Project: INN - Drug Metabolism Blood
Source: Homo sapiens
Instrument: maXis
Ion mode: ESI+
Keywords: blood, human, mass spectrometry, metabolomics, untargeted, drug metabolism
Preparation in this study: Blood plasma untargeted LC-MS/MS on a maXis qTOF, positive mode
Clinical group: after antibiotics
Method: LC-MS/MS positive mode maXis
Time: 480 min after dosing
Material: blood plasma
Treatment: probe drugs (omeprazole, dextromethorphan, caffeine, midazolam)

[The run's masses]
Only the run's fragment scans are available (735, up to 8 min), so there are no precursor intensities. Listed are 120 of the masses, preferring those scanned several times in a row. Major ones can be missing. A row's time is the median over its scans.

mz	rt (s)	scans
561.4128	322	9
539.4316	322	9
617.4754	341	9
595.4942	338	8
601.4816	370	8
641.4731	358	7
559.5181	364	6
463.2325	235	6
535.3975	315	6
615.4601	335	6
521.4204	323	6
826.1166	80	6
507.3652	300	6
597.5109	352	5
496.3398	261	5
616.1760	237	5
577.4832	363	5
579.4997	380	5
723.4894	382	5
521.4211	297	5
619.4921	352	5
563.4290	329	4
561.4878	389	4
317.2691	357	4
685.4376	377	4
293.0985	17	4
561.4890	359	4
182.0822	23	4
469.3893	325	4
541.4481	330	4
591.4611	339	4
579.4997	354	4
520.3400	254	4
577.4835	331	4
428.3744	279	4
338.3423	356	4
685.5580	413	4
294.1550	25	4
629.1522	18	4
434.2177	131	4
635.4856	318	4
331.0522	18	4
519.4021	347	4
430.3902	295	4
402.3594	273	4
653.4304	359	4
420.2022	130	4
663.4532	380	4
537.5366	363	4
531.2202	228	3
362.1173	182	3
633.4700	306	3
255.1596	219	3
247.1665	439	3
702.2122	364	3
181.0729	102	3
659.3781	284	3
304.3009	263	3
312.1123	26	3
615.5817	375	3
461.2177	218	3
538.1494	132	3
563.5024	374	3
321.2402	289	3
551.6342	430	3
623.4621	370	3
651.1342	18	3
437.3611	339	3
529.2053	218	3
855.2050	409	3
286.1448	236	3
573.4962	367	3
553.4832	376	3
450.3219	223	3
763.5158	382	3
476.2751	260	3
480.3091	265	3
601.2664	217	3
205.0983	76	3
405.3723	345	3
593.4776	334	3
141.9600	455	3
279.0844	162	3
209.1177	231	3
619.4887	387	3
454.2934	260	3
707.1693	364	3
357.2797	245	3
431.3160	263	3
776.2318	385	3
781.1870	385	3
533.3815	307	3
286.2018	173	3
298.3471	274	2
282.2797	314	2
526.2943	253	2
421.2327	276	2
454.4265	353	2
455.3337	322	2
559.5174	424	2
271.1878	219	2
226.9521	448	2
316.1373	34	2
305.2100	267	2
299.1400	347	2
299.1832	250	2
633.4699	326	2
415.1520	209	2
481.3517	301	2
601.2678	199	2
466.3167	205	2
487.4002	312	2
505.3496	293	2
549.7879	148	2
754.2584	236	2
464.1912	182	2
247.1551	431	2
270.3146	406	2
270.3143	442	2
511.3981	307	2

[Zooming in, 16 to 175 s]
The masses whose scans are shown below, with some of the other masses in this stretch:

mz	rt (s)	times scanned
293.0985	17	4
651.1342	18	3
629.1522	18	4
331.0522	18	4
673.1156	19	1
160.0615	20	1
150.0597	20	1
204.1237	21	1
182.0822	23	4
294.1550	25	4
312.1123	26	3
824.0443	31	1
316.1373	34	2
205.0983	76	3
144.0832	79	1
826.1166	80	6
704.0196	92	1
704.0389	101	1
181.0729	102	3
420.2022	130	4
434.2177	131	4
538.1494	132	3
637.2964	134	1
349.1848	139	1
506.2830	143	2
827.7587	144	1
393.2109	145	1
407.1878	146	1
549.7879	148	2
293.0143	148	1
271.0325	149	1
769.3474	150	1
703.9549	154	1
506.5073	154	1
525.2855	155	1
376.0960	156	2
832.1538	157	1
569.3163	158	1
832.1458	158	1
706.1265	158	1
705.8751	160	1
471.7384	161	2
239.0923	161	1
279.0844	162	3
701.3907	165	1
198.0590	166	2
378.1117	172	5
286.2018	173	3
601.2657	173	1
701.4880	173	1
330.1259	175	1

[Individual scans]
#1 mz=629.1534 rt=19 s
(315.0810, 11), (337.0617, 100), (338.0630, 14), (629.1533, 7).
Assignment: Formula candidates: C30H29O15+ 0.23.

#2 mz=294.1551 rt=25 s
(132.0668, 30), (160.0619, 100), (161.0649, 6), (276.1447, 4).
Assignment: Ion C12H24NO7+, likely [M+H]+ of C12H23NO7; structure open. Likely class: Carboxylic acids and derivatives.
Peak formulas, by exact mass:
276.1447: C12H22NO6+ (loss of H2O)
160.0619: C6H10NO4+
132.0668: C5H10NO3+

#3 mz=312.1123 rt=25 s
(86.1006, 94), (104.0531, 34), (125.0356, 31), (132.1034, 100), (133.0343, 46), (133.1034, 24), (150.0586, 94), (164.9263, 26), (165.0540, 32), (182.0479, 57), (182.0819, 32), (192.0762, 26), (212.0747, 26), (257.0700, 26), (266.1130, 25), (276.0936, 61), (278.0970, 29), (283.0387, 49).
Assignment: Neutral losses: C6H10O5 to 150.0586. Fragments with one fitting formula: 132.1034 C6H14NO2+.

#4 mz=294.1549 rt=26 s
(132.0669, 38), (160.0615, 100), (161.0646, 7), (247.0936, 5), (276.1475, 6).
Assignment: Ion C12H24NO7+, likely [M+H]+ of C12H23NO7; structure open. Likely class: Carboxylic acids and derivatives.
Peak formulas, by exact mass:
160.0615: C6H10NO4+
132.0669: C5H10NO3+

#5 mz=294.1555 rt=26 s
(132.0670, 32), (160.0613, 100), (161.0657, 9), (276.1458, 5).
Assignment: Ion C12H24NO7+, likely [M+H]+ of C12H23NO7; structure open. Likely class: Carboxylic acids and derivatives.
Peak formulas, by exact mass:
276.1458: C12H22NO6+ (loss of H2O)
160.0613: C6H10NO4+
132.0670: C5H10NO3+

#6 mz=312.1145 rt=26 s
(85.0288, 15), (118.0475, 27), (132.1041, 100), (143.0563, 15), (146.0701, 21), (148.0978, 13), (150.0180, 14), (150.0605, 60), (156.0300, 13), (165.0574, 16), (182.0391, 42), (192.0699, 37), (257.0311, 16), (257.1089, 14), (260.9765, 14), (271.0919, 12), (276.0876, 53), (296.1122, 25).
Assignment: Neutral losses: C6H10O5 to 150.0605. Fragments with one fitting formula: 85.0288 C4H5O2+.

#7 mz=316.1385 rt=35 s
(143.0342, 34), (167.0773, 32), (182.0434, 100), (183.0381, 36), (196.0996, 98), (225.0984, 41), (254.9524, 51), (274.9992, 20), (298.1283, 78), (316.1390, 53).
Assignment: Ion C12H23NNaO7+, likely [M+Na]+ of C12H23NO7; structure open. A better scan would help confirm this.
Peak formulas, by exact mass:
316.1390: precursor
298.1283: C12H21NNaO6+ (loss of H2O)
225.0984: C8H17O7+ (loss of C4H6NNa)
182.0434: C6H9NNaO4+
143.0342: C6H7O4+
Structure candidates for C12H23NO7 [M+Na]+, most likely first:
CCC(C)C(NC(C=O)C(O)C(O)C(O)CO)C(=O)O (in silico), p=0.11
CC(C)CC(NC(C=O)C(O)C(O)C(O)CO)C(=O)O, p=0.11
none of these, p=0.78

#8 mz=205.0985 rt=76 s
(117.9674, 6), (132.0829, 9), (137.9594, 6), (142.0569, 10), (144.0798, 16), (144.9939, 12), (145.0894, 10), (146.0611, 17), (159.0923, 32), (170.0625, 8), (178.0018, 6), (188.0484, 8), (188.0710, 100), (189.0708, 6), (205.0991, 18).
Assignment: [M+H]+ of C11H12N2O2, probably Tryptophan, NC(Cc1c[nH]c2ccccc12)C(=O)O. Likely class: Indoles and derivatives.
Peak formulas, by exact mass:
205.0991: precursor
188.0710: C11H10NO2+ (loss of NH3)
159.0923: C10H11N2+ tryptophan immonium
146.0611: C9H8NO+ (loss of C2H5NO)
144.0798: C10H10N+ (loss of CH3NO2)
Structure candidates for C11H12N2O2 [M+H]+, most likely first:
Tryptophan, NC(Cc1c[nH]c2ccccc12)C(=O)O, p=0.80
none of these, p=0.20

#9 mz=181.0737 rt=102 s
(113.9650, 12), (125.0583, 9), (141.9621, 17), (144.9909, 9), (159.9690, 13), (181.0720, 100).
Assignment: The ion is C7H9N4O2+. A better scan would help confirm this.

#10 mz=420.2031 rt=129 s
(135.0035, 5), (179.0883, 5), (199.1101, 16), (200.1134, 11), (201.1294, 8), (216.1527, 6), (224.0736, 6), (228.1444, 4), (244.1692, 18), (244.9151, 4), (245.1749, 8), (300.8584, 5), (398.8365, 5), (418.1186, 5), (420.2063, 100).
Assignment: Tentatively O=C(O)C1OC(Oc2ccc3c(c2)C24CCCCC2C(C3)NCC4)C(O)C(O)C1O or a related isomer (C22H29NO7, [M+H]+).
Peak formulas, by exact mass:
420.2063: precursor
244.1692: C16H22NO+
201.1294: C14H17O+
199.1101: C14H15O+

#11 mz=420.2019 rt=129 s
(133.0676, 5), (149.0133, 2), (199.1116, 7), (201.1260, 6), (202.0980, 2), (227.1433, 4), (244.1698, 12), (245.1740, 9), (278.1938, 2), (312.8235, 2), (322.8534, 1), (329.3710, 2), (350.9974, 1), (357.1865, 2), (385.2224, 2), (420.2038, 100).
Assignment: Tentatively O=C(O)C1OC(Oc2ccc3c(c2)C24CCCCC2C(C3)NCC4)C(O)C(O)C1O or a related isomer (C22H29NO7, [M+H]+). Likely class: Morphinans.
Peak formulas, by exact mass:
420.2038: precursor
245.1740: C13H25O4+
244.1698: C16H22NO+
227.1433: C16H19O+
201.1260: C14H17O+
199.1116: C14H15O+

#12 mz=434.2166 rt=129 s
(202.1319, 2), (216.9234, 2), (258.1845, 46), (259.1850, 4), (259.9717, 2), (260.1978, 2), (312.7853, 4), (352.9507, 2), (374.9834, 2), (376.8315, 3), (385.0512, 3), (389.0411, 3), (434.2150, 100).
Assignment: Tentatively dextrorphan O-glucuronide, CN1CCC23CCCCC2C1Cc1ccc(OC2OC(C(=O)O)C(O)C(O)C2O)cc13 or a related isomer (C23H31NO7, [M+H]+). Likely class: Morphinans. A better scan would help confirm this.
Peak formulas, by exact mass:
434.2150: precursor
258.1845: C17H24NO+

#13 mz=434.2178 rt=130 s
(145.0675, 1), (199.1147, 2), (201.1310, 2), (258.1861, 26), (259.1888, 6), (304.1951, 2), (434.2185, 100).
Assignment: Tentatively dextrorphan O-glucuronide, CN1CCC23CCCCC2C1Cc1ccc(OC2OC(C(=O)O)C(O)C(O)C2O)cc13 or a related isomer (C23H31NO7, [M+H]+). A better scan would help confirm this.
Peak formulas, by exact mass:
434.2185: precursor
258.1861: C17H24NO+

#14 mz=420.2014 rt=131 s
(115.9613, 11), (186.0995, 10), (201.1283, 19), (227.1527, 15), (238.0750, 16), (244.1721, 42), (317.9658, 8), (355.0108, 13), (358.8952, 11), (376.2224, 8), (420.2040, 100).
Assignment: Tentatively O=C(O)C1OC(Oc2ccc3c(c2)C24CCCCC2C(C3)NCC4)C(O)C(O)C1O or a related isomer (C22H29NO7, [M+H]+).

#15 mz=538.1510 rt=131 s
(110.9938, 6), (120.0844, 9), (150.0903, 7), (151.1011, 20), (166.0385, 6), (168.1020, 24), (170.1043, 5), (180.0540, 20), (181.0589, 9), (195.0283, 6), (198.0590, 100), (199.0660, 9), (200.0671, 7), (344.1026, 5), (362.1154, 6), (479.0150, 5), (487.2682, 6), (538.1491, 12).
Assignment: Ion formula probably C23H28N3O10S+.
Peak formulas, by exact mass:
538.1491: precursor
362.1154: C17H20N3O4S+
200.0671: C7H10N3O4+
180.0540: C11H6N3+
168.1020: C9H14NO2+
150.0903: C9H12NO+
120.0844: C5H14NS+

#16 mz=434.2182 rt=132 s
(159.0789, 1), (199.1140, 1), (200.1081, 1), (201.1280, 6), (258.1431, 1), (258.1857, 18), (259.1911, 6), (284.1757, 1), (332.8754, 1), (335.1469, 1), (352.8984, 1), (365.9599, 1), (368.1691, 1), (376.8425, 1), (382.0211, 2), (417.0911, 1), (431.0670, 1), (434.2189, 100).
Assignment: Tentatively dextrorphan O-glucuronide, CN1CCC23CCCCC2C1Cc1ccc(OC2OC(C(=O)O)C(O)C(O)C2O)cc13 or a related isomer (C23H31NO7, [M+H]+). Likely class: Morphinans.
Peak formulas, by exact mass:
434.2189: precursor
368.1691: C18H26NO7+ (loss of C5H6)
335.1469: C18H23O6+ (loss of C5H9NO)
258.1857: C17H24NO+
201.1280: C14H17O+
200.1081: C13H14NO+
159.0789: C11H11O+

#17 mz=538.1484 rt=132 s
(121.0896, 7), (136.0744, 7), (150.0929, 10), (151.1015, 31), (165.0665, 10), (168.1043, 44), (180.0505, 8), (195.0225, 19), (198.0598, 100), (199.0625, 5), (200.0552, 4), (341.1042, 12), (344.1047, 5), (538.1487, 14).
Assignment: Ion formula probably C23H28N3O10S+.
Peak formulas, by exact mass:
538.1487: precursor
200.0552: C8H10NO5+
180.0505: C5H10NO6+
165.0665: C8H9N2O2+
150.0929: C9H12NO+
136.0744: C8H10NO+

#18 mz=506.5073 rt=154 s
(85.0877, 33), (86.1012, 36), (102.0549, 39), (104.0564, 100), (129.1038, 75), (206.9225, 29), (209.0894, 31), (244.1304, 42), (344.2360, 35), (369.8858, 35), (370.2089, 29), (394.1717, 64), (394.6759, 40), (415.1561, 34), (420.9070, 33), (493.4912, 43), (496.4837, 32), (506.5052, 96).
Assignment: Fragments with one fitting formula: 129.1038 C6H13N2O+, 102.0549 C4H8NO2+.

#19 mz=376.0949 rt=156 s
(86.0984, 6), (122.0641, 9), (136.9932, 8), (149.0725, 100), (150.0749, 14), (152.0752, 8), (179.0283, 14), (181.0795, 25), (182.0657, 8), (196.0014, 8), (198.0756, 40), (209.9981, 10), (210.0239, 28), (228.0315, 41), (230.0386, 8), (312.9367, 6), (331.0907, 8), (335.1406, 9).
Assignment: [M+H]+ of C17H17N3O5S, probably COc1ccc2nc(S(=O)Cc3ncc(C(=O)O)c(OC)c3C)[nH]c2c1. Likely class: Benzimidazoles.
Peak formulas, by exact mass:
210.0239: C9H8NO3S+
198.0756: C9H12NO4+
181.0795: C9H13N2S+
179.0283: C8H7N2OS+
149.0725: C8H9N2O+
Structure candidates for C17H17N3O5S [M+H]+, most likely first:
COc1ccc2nc(S(=O)Cc3ncc(C(=O)O)c(OC)c3C)[nH]c2c1, p=0.84
none of these, p=0.16

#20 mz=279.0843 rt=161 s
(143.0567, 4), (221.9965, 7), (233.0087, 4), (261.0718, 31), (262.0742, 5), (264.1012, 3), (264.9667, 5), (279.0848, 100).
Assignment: Ion formula probably C12H16NaO6+. A better scan would help confirm this.
Peak formulas, by exact mass:
279.0848: precursor
261.0718: C12H14NaO5+ (loss of H2O)

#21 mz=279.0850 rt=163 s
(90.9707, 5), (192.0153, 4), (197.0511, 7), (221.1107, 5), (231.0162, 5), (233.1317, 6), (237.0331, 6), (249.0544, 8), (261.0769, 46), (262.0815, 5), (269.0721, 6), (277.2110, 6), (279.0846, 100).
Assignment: Ion formula probably C12H16NaO6+. A better scan would help confirm this.

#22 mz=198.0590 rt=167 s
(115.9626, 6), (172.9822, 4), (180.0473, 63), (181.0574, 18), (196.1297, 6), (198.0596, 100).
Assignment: Ion C9H12NO2S+, likely [M+H]+ of C9H11NO2S; structure open.
Peak formulas, by exact mass:
198.0596: precursor
180.0473: C9H10NOS+ (loss of H2O)

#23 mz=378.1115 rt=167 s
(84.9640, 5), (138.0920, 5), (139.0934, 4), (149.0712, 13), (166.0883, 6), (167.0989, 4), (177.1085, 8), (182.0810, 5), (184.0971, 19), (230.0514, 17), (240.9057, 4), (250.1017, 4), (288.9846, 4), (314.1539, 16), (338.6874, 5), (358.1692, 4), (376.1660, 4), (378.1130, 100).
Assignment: Ion C17H20N3O5S+, likely [M+H]+ of C17H19N3O5S; structure open.

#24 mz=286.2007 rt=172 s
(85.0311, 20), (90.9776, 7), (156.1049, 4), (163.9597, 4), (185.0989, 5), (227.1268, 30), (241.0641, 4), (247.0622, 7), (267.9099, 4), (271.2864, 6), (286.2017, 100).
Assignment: Ion formula probably C15H28NO4+.

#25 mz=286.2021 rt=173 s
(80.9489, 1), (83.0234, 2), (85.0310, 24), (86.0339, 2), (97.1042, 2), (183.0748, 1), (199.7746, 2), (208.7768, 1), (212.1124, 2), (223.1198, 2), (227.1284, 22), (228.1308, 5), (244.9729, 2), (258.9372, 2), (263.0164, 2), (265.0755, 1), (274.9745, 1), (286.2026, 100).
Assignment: The ion is C15H28NO4+.

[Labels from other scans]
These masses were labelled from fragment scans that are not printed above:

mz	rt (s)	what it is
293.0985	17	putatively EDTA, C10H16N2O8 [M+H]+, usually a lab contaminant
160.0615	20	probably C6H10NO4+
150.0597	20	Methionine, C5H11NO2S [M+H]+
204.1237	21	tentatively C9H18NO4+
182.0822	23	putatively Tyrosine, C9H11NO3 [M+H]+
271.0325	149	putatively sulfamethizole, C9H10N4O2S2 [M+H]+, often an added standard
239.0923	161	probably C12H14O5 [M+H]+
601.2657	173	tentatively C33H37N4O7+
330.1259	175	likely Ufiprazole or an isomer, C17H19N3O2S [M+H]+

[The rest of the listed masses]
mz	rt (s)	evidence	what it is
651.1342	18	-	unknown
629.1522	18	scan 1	unknown
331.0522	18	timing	probably [M+K]+ of the molecule that gives 293.0985 (putatively EDTA), usually a lab contaminant
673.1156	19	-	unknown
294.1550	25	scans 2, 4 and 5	probably C12H23NO7 [M+H]+
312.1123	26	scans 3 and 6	unknown
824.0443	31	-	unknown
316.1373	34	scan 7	probably C12H23NO7 [M+Na]+
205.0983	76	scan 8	likely Tryptophan, C11H12N2O2 [M+H]+
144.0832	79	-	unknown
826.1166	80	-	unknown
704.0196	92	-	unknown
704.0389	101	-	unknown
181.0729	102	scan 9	probably C7H9N4O2+
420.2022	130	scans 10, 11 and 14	tentatively O=C(O)C1OC(Oc2ccc3c(c2)C24CCCCC2C(C3)NCC4)C(O)C(O)C1O or an isomer, C22H29NO7 [M+H]+
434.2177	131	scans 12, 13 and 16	tentatively dextrorphan O-glucuronide or an isomer, C23H31NO7 [M+H]+
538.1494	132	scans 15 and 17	tentatively C23H28N3O10S+
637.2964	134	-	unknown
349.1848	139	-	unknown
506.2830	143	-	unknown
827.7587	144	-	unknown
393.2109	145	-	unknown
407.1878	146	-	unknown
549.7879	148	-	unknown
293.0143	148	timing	probably [M+Na]+ of the molecule that gives 271.0325 (putatively sulfamethizole), often an added standard
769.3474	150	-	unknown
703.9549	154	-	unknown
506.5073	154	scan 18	unknown
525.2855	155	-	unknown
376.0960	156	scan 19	likely COc1ccc2nc(S(=O)Cc3ncc(C(=O)O)c(OC)c3C)[nH]c2c1, C17H17N3O5S [M+H]+
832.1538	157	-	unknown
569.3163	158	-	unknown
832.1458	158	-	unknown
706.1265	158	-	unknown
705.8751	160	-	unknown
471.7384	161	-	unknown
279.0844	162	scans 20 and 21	tentatively C12H16NaO6+
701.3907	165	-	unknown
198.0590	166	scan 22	probably C9H11NO2S [M+H]+
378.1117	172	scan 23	probably C17H19N3O5S [M+H]+
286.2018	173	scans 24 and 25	tentatively C15H28NO4+
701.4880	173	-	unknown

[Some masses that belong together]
- At 17 s, 2 masses probably come from one molecule, putatively EDTA (C10H16N2O8), usually a lab contaminant: 293.0985 [M+H]+ and 331.0522 [M+K]+.
- At 149 s, 2 masses probably come from one molecule, putatively sulfamethizole (C9H10N4O2S2), often an added standard: 271.0325 [M+H]+ and 293.0143 [M+Na]+.